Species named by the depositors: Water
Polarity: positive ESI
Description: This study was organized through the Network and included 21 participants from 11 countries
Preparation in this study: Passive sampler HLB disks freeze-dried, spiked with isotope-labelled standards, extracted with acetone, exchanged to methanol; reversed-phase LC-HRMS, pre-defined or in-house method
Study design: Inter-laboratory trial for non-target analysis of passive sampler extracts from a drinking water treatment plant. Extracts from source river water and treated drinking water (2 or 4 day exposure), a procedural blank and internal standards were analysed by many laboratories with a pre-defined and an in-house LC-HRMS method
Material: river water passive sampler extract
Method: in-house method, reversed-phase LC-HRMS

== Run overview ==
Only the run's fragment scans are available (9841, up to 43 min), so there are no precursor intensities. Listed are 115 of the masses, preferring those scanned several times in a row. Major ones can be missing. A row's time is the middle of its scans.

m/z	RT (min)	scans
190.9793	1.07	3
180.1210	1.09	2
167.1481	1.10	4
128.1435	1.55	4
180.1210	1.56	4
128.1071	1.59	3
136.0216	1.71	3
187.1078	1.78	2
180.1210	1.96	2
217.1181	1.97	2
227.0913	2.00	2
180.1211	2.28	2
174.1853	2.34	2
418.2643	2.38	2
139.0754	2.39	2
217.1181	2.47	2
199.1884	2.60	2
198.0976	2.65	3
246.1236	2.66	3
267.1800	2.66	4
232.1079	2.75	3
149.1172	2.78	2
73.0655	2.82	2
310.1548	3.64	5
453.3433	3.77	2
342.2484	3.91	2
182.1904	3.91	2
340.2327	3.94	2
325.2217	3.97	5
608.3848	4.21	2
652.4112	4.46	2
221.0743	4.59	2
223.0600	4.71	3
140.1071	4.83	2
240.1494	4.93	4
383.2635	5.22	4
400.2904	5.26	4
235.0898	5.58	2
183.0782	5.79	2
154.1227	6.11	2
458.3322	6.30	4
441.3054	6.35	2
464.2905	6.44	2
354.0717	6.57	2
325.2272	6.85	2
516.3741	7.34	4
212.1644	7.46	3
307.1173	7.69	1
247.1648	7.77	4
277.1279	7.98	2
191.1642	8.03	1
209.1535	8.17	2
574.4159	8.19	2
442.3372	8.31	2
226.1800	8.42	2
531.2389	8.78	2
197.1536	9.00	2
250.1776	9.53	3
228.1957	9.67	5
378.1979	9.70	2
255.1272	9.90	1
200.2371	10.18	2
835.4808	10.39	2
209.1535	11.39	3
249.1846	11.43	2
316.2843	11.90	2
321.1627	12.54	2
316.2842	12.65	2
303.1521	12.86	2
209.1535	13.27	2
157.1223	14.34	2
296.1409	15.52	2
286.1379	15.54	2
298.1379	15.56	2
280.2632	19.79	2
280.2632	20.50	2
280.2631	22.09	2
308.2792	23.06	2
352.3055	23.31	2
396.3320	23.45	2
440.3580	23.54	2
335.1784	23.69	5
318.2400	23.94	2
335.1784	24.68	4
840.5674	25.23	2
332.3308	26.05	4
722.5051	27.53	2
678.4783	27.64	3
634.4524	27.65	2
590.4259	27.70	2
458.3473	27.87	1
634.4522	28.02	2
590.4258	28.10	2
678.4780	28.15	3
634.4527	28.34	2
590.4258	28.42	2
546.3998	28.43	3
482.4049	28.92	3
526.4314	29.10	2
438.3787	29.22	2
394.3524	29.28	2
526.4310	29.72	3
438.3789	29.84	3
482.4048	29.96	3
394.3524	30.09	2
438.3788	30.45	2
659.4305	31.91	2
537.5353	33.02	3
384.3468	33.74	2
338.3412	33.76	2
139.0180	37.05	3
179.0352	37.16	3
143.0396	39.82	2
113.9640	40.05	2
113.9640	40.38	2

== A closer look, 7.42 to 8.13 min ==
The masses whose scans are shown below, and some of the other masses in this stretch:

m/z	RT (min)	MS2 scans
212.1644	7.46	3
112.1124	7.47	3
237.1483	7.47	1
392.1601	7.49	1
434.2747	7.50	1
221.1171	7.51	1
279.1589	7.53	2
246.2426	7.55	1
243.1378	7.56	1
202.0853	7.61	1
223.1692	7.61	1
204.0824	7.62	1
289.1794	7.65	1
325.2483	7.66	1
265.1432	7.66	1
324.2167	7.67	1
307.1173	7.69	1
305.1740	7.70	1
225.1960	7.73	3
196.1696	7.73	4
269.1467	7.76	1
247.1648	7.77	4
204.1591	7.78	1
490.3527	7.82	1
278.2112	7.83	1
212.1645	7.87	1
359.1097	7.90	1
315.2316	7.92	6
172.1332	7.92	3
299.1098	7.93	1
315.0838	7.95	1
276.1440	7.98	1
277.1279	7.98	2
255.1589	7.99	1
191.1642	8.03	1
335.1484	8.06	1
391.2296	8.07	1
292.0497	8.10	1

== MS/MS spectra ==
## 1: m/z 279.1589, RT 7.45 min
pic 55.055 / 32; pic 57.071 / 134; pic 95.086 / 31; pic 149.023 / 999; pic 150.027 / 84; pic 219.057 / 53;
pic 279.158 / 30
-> Likely formula C16H22O4 ([M+H]+, ion C16H23O4+). Confidence 0.96.
Peaks:
- 57.071: C4H9+
- 149.023: C8H5O3+
- 279.158: C16H23O4+ precursor

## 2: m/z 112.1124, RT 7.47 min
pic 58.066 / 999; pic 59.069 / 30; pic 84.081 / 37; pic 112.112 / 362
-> Ion formula probably C7H14N+. This spectrum alone may not be enough to confirm it. Confidence 0.61.
Peaks:
- 58.066: C3H8N+ (loss of C4H6)
- 112.112: C7H14N+ precursor
Candidates for C7H14N [M]+, with the chance of each:
- 22% 1,1-dimethyl-3,6-dihydro-2H-pyridin-1-ium, C[N+]1(C)CC=CCC1
- 78% not listed

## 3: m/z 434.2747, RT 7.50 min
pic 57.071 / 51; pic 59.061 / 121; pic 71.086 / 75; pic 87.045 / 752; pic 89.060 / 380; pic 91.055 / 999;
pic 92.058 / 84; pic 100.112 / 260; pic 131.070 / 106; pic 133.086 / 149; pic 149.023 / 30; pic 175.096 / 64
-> Ion formula C21H40NO8+; adduct and structure open. Confidence 0.99.
Peaks:
- 57.071: C4H9+
- 71.086: C5H11+
- 87.045: C4H7O2+
- 89.060: C4H9O2+
- 91.055: C7H7+
- 131.070: C6H11O3+
- 133.086: C6H13O3+
- 175.096: C8H15O4+

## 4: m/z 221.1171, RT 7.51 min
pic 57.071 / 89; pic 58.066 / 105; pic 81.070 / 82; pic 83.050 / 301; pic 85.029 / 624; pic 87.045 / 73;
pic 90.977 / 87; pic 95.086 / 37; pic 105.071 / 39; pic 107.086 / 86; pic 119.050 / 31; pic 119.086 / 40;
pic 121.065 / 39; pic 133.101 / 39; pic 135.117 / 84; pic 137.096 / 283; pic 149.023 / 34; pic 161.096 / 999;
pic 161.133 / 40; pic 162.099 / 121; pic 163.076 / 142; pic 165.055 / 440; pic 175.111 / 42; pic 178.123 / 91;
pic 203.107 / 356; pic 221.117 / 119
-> Likely formula C13H16O3 ([M+H]+, ion C13H17O3+). Confidence 0.83.
Peaks:
- 57.071: C4H9+
- 81.070: C6H9+
- 83.050: C5H7O+
- 85.029: C4H5O2+
- 87.045: C4H7O2+
- 107.086: C8H11+
- 119.086: C9H11+
- 135.117: C10H15+ (loss of C3H2O3)
- 137.096: C9H13O+ (loss of C4H4O2)
- 161.096: C11H13O+ (loss of C2H4O2)
- 163.076: C10H11O2+ (loss of C3H6O)
- 165.055: C9H9O3+ (loss of C4H8)
- 175.111: C12H15O+ (loss of CH2O2)
- 203.107: C13H15O2+ (loss of H2O)
- 221.117: C13H17O3+ precursor

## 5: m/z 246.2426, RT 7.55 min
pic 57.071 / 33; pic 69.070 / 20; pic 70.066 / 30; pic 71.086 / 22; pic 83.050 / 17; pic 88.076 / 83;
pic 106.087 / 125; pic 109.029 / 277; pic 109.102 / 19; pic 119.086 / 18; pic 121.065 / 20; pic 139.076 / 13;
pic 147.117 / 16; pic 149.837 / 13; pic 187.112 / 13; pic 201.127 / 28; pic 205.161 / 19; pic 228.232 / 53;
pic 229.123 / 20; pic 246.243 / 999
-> Ion formula C14H32NO2+; adduct and structure open. Confidence 1.00.
Peaks:
- 57.071: C4H9+
- 69.070: C5H9+
- 71.086: C5H11+
- 83.050: C5H7O+
- 109.102: C8H13+
- 228.232: C14H30NO+ (loss of H2O)
- 246.243: C14H32NO2+ precursor

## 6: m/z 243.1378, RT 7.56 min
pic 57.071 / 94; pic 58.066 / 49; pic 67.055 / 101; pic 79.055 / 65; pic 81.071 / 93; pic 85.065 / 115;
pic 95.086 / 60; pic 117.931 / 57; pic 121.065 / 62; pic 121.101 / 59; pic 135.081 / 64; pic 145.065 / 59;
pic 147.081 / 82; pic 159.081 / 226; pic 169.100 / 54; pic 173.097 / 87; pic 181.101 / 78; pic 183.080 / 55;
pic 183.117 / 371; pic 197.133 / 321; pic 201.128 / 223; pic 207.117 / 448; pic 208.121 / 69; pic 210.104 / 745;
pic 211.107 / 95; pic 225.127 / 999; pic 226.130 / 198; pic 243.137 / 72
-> Ion formula C16H19O2+; adduct and structure open. Confidence 0.99.
Peaks:
- 57.071: C4H9+
- 67.055: C5H7+
- 79.055: C6H7+
- 81.071: C6H9+
- 85.065: C5H9O+
- 95.086: C7H11+
- 121.065: C8H9O+
- 121.101: C9H13+
- 135.081: C9H11O+
- 145.065: C10H9O+ (loss of C6H10O)
- 147.081: C10H11O+ (loss of C6H8O)
- 159.081: C11H11O+ (loss of C5H8O)
- 173.097: C12H13O+ (loss of C4H6O)
- 181.101: C14H13+ (loss of C2H6O2)
- 183.080: C13H11O+ (loss of C3H8O)
- 183.117: C14H15+ (loss of C2H4O2)
- 197.133: C15H17+ (loss of CH2O2)
- 201.128: C14H17O+ (loss of C2H2O)
- 207.117: C16H15+ (loss of 2 H2O)
- 210.104: C15H14O+•
- 225.127: C16H17O+ (loss of H2O)
- 243.137: C16H19O2+ precursor

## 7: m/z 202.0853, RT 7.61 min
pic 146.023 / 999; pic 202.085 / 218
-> [M+H]+ of C7H12ClN5; best candidate, uncertain: Desethylterbuthylazine, CC(C)(C)Nc1nc(N)nc(Cl)n1. Confidence 0.57. Class: Triazines.
Candidates for C7H12ClN5 [M+H]+, with the chance of each:
- 57% Desethylterbuthylazine, CC(C)(C)Nc1nc(N)nc(Cl)n1
- 43% not listed

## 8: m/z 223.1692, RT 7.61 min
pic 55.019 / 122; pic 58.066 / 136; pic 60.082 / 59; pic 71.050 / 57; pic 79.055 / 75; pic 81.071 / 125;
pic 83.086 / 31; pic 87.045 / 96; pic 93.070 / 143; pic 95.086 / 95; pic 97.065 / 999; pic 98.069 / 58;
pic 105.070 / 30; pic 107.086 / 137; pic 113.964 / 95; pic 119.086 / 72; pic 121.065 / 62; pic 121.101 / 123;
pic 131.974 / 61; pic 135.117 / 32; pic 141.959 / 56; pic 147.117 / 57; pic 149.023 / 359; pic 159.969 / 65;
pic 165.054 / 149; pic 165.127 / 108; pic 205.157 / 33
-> Likely formula C14H22O2 ([M+H]+, ion C14H23O2+). Confidence 0.96.
Peaks:
- 55.019: C3H3O+
- 71.050: C4H7O+
- 79.055: C6H7+
- 81.071: C6H9+
- 87.045: C4H7O2+
- 93.070: C7H9+
- 95.086: C7H11+
- 97.065: C6H9O+
- 107.086: C8H11+
- 119.086: C9H11+
- 121.065: C8H9O+
- 121.101: C9H13+
- 147.117: C11H15+ (loss of C3H8O2)
- 165.127: C11H17O+ (loss of C3H6O)

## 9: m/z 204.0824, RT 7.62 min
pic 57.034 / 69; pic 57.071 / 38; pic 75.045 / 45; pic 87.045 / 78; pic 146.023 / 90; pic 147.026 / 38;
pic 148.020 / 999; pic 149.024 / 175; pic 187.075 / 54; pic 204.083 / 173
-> Ion formula C7H13ClN5+; adduct and structure open. What was isolated is the M+2 isotope of that ion.

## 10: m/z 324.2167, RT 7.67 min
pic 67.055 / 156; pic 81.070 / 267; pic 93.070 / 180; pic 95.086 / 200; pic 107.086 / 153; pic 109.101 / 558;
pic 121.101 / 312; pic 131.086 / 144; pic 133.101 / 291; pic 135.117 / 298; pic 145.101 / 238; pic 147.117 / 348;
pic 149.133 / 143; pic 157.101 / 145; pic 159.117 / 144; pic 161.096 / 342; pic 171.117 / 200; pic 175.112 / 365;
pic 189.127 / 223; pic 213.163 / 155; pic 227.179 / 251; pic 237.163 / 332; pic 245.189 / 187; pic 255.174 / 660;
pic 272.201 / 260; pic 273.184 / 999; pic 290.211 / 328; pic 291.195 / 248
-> Ion formula C18H30NO4+; adduct and structure open. Confidence 0.97.
Peaks:
- 67.055: C5H7+
- 81.070: C6H9+
- 93.070: C7H9+
- 95.086: C7H11+
- 107.086: C8H11+
- 109.101: C8H13+
- 121.101: C9H13+
- 131.086: C10H11+
- 133.101: C10H13+
- 135.117: C10H15+
- 145.101: C11H13+
- 147.117: C11H15+
- 149.133: C11H17+
- 157.101: C12H13+
- 159.117: C12H15+
- 161.096: C11H13O+
- 171.117: C13H15+
- 175.112: C12H15O+
- 189.127: C13H17O+
- 213.163: C16H21+
- 227.179: C17H23+
- 245.189: C17H25O+ (loss of CH5NO3)

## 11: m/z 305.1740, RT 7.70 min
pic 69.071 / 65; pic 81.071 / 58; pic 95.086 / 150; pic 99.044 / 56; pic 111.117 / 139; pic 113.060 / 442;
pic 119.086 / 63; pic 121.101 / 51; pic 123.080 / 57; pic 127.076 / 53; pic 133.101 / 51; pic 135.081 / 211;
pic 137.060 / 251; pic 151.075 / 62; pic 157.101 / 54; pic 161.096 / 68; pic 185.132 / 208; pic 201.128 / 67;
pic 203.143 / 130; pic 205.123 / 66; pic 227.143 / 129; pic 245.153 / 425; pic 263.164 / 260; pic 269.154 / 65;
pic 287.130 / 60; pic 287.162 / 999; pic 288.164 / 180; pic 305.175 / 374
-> Ion formula probably C18H25O4+. This scan alone may not settle the call. Confidence 0.80.
Peaks:
- 69.071: C5H9+
- 81.071: C6H9+
- 95.086: C7H11+
- 99.044: C5H7O2+
- 111.117: C8H15+
- 113.060: C6H9O2+
- 119.086: C9H11+
- 121.101: C9H13+
- 123.080: C8H11O+
- 127.076: C7H11O2+
- 133.101: C10H13+
- 135.081: C9H11O+
- 137.060: C8H9O2+
- 151.075: C9H11O2+
- 157.101: C12H13+
- 161.096: C11H13O+
- 185.132: C14H17+
- 201.128: C14H17O+
- 203.143: C14H19O+
- 205.123: C13H17O2+
- 227.143: C16H19O+ (loss of C2H6O3)
- 245.153: C16H21O2+ (loss of C2H4O2)
- 263.164: C16H23O3+ (loss of C2H2O)
- 269.154: C18H21O2+ (loss of 2 H2O)
- 305.175: C18H25O4+ precursor

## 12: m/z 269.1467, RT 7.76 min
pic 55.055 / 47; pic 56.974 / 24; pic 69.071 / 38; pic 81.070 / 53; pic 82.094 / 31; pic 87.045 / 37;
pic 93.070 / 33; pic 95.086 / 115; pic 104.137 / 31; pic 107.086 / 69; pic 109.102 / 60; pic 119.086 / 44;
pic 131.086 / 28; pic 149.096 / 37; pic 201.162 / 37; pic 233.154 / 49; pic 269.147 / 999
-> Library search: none. Formula: undetermined. Small ions: 109.102 C8H13+, 95.086 C7H11+, 87.045 C4H7O2+, 81.070 C6H9+.

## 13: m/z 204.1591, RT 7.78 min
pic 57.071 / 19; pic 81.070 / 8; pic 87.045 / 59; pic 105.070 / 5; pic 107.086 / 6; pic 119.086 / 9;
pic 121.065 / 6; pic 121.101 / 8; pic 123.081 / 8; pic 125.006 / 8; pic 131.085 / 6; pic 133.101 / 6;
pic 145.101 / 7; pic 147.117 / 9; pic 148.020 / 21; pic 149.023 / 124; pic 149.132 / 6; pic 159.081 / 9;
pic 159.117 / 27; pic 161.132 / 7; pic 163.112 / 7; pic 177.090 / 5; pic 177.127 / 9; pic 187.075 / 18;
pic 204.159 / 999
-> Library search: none. Formula: undetermined.

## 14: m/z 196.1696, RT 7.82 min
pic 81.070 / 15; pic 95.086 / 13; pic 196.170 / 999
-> Ion formula C12H22NO+; adduct and structure open. Confidence 1.00.
Peaks:
- 81.070: C6H9+
- 95.086: C7H11+
- 196.170: C12H22NO+ precursor

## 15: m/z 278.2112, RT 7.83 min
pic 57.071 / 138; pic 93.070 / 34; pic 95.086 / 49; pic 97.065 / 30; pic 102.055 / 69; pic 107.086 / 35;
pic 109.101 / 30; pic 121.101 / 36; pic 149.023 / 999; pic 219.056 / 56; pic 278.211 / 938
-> Ion formula probably C17H28NO2+. This spectrum alone may not be enough to confirm it.

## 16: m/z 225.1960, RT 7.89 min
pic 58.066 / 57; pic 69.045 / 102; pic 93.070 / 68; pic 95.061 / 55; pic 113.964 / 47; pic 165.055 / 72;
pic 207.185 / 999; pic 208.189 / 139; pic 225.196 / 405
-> Likely formula C13H24N2O ([M+H]+, ion C13H25N2O+). Confidence 0.94.
Peaks:
- 58.066: C3H8N+
- 69.045: C3H5N2+
- 93.070: C7H9+
- 95.061: C5H7N2+
- 207.185: C13H23N2+ (loss of H2O)
- 225.196: C13H25N2O+ precursor
Candidates for C13H24N2O [M+H]+, with the chance of each:
- 36% 1-(1H-imidazol-2-yl)decan-1-ol, CCCCCCCCCC(O)c1ncc[nH]1
- 12% 1-(1H-imidazol-2-yl)decan-2-ol, CCCCCCCCC(O)Cc1ncc[nH]1
- 4% CCCCCCCCCC(O)c1cnc[nH]1 (in silico)
- 48% not listed

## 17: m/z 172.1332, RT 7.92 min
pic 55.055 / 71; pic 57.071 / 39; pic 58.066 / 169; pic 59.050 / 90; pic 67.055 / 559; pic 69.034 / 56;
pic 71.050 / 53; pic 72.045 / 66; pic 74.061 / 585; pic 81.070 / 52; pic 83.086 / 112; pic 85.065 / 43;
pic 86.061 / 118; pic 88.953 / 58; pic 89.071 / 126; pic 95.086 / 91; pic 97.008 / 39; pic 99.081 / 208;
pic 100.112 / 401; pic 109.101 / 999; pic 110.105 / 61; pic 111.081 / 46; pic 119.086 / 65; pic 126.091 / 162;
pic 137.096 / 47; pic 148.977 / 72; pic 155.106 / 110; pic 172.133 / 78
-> Ion formula C9H18NO2+; adduct and structure open. Confidence 1.00.
Peaks:
- 55.055: C4H7+
- 59.050: C3H7O+
- 67.055: C5H7+
- 69.034: C4H5O+
- 71.050: C4H7O+
- 81.070: C6H9+ (loss of C3H9NO2)
- 83.086: C6H11+ (loss of C3H7NO2)
- 85.065: C5H9O+ (loss of C4H9NO)
- 95.086: C7H11+ (loss of C2H7NO2)
- 99.081: C6H11O+ (loss of C3H7NO)
- 109.101: C8H13+ (loss of CH5NO2)
- 111.081: C7H11O+ (loss of C2H7NO)
- 119.086: C9H11+ (loss of 2 H2O + NH3)
- 137.096: C9H13O+ (loss of H2O + NH3)
- 155.106: C9H15O2+ (loss of NH3)
- 172.133: C9H18NO2+ precursor

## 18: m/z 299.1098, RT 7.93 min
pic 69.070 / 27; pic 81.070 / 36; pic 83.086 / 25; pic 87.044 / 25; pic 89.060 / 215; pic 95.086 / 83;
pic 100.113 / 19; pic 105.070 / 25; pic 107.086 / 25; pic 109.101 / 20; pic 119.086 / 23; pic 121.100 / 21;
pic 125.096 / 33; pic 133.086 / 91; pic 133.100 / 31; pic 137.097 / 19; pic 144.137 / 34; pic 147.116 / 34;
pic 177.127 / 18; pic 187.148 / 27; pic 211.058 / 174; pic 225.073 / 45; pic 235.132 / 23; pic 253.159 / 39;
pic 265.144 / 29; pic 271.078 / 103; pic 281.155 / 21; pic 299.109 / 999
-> [M+Na]+ of C12H20O7; a weak lead is Triethyl citrate, CCOC(=O)CC(O)(CC(=O)OCC)C(=O)OCC or something close to it. Confidence 0.67.
Peaks:
- 69.070: C5H9+
- 81.070: C6H9+
- 83.086: C6H11+
- 87.044: C4H7O2+
- 89.060: C4H9O2+
- 95.086: C7H11+
- 105.070: C8H9+
- 107.086: C8H11+
- 109.101: C8H13+
- 119.086: C9H11+
- 121.100: C9H13+
- 125.096: C8H13O+
- 133.086: C6H13O3+
- 133.100: C10H13+
- 137.097: C9H13O+
- 147.116: C11H15+
- 211.058: C8H12NaO5+ (loss of C4H8O2)
- 225.073: C9H14NaO5+ (loss of C3H6O2)
- 271.078: C10H16NaO7+ (loss of C2H4)
- 299.109: C12H20NaO7+ precursor
Candidates for C12H20O7 [M+Na]+, with the chance of each:
- 25% Triethyl citrate, CCOC(=O)CC(O)(CC(=O)OCC)C(=O)OCC
- 75% not listed

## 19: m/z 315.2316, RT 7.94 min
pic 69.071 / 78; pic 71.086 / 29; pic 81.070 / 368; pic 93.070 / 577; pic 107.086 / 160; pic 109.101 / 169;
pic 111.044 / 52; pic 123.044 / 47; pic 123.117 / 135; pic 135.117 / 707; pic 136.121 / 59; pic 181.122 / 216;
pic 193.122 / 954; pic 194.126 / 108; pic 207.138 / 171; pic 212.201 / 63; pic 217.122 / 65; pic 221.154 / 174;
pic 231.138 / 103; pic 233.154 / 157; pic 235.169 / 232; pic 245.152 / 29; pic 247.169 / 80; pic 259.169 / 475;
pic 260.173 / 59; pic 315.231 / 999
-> Likely formula C21H30O2 ([M+H]+, ion C21H31O2+). Confidence 0.95.
Peaks:
- 69.071: C5H9+
- 81.070: C6H9+
- 93.070: C7H9+
- 107.086: C8H11+
- 109.101: C8H13+
- 111.044: C6H7O2+
- 123.044: C7H7O2+
- 123.117: C9H15+
- 135.117: C10H15+
- 181.122: C11H17O2+
- 193.122: C12H17O2+
- 207.138: C13H19O2+
- 217.122: C14H17O2+ (loss of C7H14)
- 221.154: C14H21O2+ (loss of C7H10)
- 231.138: C15H19O2+ (loss of C6H12)
- 233.154: C15H21O2+ (loss of C6H10)
- 235.169: C15H23O2+ (loss of C6H8)
- 247.169: C16H23O2+ (loss of C5H8)
- 259.169: C17H23O2+ (loss of C4H8)
- 315.231: C21H31O2+ precursor
Candidates for C21H30O2 [M+H]+, with the chance of each:
- 21% delta9-Tetrahydrocannabinol, CCCCCc1cc(O)c2c(c1)OC(C)(C)C1CCC(C)=CC21
- 19% Cannabidiol, C=C(C)C1CCC(C)=CC1c1c(O)cc(CCCCC)cc1O
- 4% Isotetrahydrocannabinol, C=C(C)C1CCC2(C)CC1c1c(O)cc(CCCCC)cc1O2
- 4% C=C(C)C1CCC=C(C)C1c1c(O)cc(CCCCC)cc1O
- 4% CC=CC1CCC(C)=CC1c1c(O)cc(CCCCC)cc1O
- 48% not listed

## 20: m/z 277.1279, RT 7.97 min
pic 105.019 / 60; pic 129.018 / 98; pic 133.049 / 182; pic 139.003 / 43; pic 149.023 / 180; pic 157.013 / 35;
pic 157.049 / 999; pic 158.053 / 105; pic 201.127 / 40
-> Elutes with scan 18, and together they fit one molecule, C12H20O7, as [M+Na]+ there and [M+H]+ here. Neutral formula C12H20O7 ([M+H]+); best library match Triethyl citrate, SMILES CCOC(=O)CC(O)(CC(=O)OCC)C(=O)OCC.
Peaks:
- 105.019: C3H5O4+
- 129.018: C5H5O4+
- 133.049: C5H9O4+
- 157.049: C7H9O4+

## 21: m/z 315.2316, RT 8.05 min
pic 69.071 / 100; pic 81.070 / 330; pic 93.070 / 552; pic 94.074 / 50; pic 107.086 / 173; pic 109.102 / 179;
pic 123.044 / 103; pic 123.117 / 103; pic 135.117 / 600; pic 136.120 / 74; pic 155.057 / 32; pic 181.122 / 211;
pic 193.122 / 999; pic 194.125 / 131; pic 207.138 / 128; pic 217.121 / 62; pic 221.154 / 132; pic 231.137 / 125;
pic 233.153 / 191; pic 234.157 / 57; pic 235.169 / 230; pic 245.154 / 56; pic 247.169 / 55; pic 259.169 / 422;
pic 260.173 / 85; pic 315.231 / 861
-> Likely formula C21H30O2 ([M+H]+, ion C21H31O2+). Confidence 0.95.
Peaks:
- 69.071: C5H9+
- 81.070: C6H9+
- 93.070: C7H9+
- 107.086: C8H11+
- 109.102: C8H13+
- 123.044: C7H7O2+
- 123.117: C9H15+
- 135.117: C10H15+
- 181.122: C11H17O2+
- 193.122: C12H17O2+
- 207.138: C13H19O2+
- 217.121: C14H17O2+ (loss of C7H14)
- 221.154: C14H21O2+ (loss of C7H10)
- 231.137: C15H19O2+ (loss of C6H12)
- 233.153: C15H21O2+ (loss of C6H10)
- 235.169: C15H23O2+ (loss of C6H8)
- 245.154: C16H21O2+ (loss of C5H10)
- 247.169: C16H23O2+ (loss of C5H8)
- 259.169: C17H23O2+ (loss of C4H8)
- 315.231: C21H31O2+ precursor
Candidates for C21H30O2 [M+H]+, with the chance of each:
- 21% delta9-Tetrahydrocannabinol, CCCCCc1cc(O)c2c(c1)OC(C)(C)C1CCC(C)=CC21
- 19% Cannabidiol, C=C(C)C1CCC(C)=CC1c1c(O)cc(CCCCC)cc1O
- 4% Isotetrahydrocannabinol, C=C(C)C1CCC2(C)CC1c1c(O)cc(CCCCC)cc1O2
- 4% C=C(C)C1CCC=C(C)C1c1c(O)cc(CCCCC)cc1O
- 4% CC=CC1CCC(C)=CC1c1c(O)cc(CCCCC)cc1O
- 48% not listed

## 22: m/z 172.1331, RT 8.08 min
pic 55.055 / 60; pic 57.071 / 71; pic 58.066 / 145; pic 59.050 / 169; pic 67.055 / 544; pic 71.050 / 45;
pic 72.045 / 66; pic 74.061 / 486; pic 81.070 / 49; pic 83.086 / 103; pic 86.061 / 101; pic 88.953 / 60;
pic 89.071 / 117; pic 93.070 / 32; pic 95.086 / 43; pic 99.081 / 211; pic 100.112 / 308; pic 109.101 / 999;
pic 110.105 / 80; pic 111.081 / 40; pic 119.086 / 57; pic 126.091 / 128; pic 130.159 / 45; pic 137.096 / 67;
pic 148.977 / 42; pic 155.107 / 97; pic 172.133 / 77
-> Ion formula C9H18NO2+; adduct and structure open. Confidence 1.00.
Peaks:
- 55.055: C4H7+
- 57.071: C4H9+
- 59.050: C3H7O+
- 67.055: C5H7+
- 71.050: C4H7O+
- 81.070: C6H9+ (loss of C3H9NO2)
- 83.086: C6H11+ (loss of C3H7NO2)
- 95.086: C7H11+ (loss of C2H7NO2)
- 99.081: C6H11O+ (loss of C3H7NO)
- 109.101: C8H13+ (loss of CH5NO2)
- 111.081: C7H11O+ (loss of C2H7NO)
- 119.086: C9H11+ (loss of 2 H2O + NH3)
- 137.096: C9H13O+ (loss of H2O + NH3)
- 155.107: C9H15O2+ (loss of NH3)
- 172.133: C9H18NO2+ precursor

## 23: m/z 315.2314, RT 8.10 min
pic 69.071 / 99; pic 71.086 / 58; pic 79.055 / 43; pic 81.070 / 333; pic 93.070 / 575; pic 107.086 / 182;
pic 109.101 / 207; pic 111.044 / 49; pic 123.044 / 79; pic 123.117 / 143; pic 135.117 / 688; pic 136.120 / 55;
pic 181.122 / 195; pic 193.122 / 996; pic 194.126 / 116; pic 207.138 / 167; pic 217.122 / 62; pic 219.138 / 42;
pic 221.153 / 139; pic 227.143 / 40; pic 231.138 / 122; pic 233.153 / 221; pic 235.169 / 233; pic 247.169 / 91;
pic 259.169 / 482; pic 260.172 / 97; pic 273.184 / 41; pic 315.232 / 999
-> Likely formula C21H30O2 ([M+H]+, ion C21H31O2+). Confidence 0.95.
Peaks:
- 69.071: C5H9+
- 71.086: C5H11+
- 79.055: C6H7+
- 81.070: C6H9+
- 93.070: C7H9+
- 107.086: C8H11+
- 109.101: C8H13+
- 111.044: C6H7O2+
- 123.044: C7H7O2+
- 123.117: C9H15+
- 135.117: C10H15+
- 181.122: C11H17O2+
- 193.122: C12H17O2+
- 207.138: C13H19O2+
- 217.122: C14H17O2+ (loss of C7H14)
- 219.138: C14H19O2+ (loss of C7H12)
- 221.153: C14H21O2+ (loss of C7H10)
- 227.143: C16H19O+ (loss of C5H12O)
- 231.138: C15H19O2+ (loss of C6H12)
- 233.153: C15H21O2+ (loss of C6H10)
- 235.169: C15H23O2+ (loss of C6H8)
- 247.169: C16H23O2+ (loss of C5H8)
- 259.169: C17H23O2+ (loss of C4H8)
- 273.184: C18H25O2+ (loss of C3H6)
- 315.232: C21H31O2+ precursor
Candidates for C21H30O2 [M+H]+, with the chance of each:
- 21% delta9-Tetrahydrocannabinol, CCCCCc1cc(O)c2c(c1)OC(C)(C)C1CCC(C)=CC21
- 19% Cannabidiol, C=C(C)C1CCC(C)=CC1c1c(O)cc(CCCCC)cc1O
- 4% Isotetrahydrocannabinol, C=C(C)C1CCC2(C)CC1c1c(O)cc(CCCCC)cc1O2
- 4% C=C(C)C1CCC=C(C)C1c1c(O)cc(CCCCC)cc1O
- 4% CC=CC1CCC(C)=CC1c1c(O)cc(CCCCC)cc1O
- 48% not listed

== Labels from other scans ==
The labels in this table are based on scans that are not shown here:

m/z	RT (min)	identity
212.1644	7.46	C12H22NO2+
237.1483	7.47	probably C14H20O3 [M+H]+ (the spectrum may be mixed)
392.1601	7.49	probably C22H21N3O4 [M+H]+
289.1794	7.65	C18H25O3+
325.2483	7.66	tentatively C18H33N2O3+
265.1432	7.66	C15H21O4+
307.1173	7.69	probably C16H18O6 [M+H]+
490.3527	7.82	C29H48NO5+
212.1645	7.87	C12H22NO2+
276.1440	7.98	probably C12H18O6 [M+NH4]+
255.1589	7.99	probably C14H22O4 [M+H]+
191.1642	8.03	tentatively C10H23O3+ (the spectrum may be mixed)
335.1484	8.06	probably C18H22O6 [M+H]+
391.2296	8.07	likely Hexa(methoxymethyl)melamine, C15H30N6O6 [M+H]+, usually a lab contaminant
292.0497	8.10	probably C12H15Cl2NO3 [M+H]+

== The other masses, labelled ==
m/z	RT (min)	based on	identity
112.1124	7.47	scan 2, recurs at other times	tentatively C7H14N+ (perhaps background, or a peak's tail)
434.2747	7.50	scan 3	C21H40NO8+
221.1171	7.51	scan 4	probably C13H16O3 [M+H]+
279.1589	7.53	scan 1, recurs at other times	probably C16H22O4 [M+H]+ (perhaps background, or a peak's tail)
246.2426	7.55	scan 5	C14H32NO2+
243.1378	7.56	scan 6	C16H19O2+
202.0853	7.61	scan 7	tentatively Desethylterbuthylazine, C7H12ClN5 [M+H]+
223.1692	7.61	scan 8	probably C14H22O2 [M+H]+
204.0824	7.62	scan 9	perhaps an isotope peak of C7H13ClN5+
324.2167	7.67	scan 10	C18H30NO4+
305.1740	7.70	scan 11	tentatively C18H25O4+
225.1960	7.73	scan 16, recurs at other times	probably C13H24N2O [M+H]+ (perhaps background, or a peak's tail)
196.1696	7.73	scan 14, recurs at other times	C12H22NO+ (perhaps background, or a peak's tail)
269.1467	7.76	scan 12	no label
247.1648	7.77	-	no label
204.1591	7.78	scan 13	no label
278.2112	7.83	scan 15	tentatively C17H28NO2+
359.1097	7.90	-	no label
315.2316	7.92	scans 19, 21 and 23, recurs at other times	probably C21H30O2 [M+H]+ (perhaps background, or a peak's tail)
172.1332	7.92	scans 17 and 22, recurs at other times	C9H18NO2+ (perhaps background, or a peak's tail)
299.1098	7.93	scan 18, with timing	probably [M+Na]+ of the molecule that gives 277.1279 (putatively Triethyl citrate), usually a lab contaminant
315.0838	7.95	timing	probably [M+K]+ of the molecule that gives 277.1279 (putatively Triethyl citrate), usually a lab contaminant
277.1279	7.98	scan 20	putatively Triethyl citrate, C12H20O7 [M+H]+, usually a lab contaminant

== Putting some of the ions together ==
- At 7.98 min, 3 masses probably come from one molecule, putatively Triethyl citrate (C12H20O7), usually a lab contaminant: 277.1279 [M+H]+, 299.1098 [M+Na]+ and 315.0838 [M+K]+.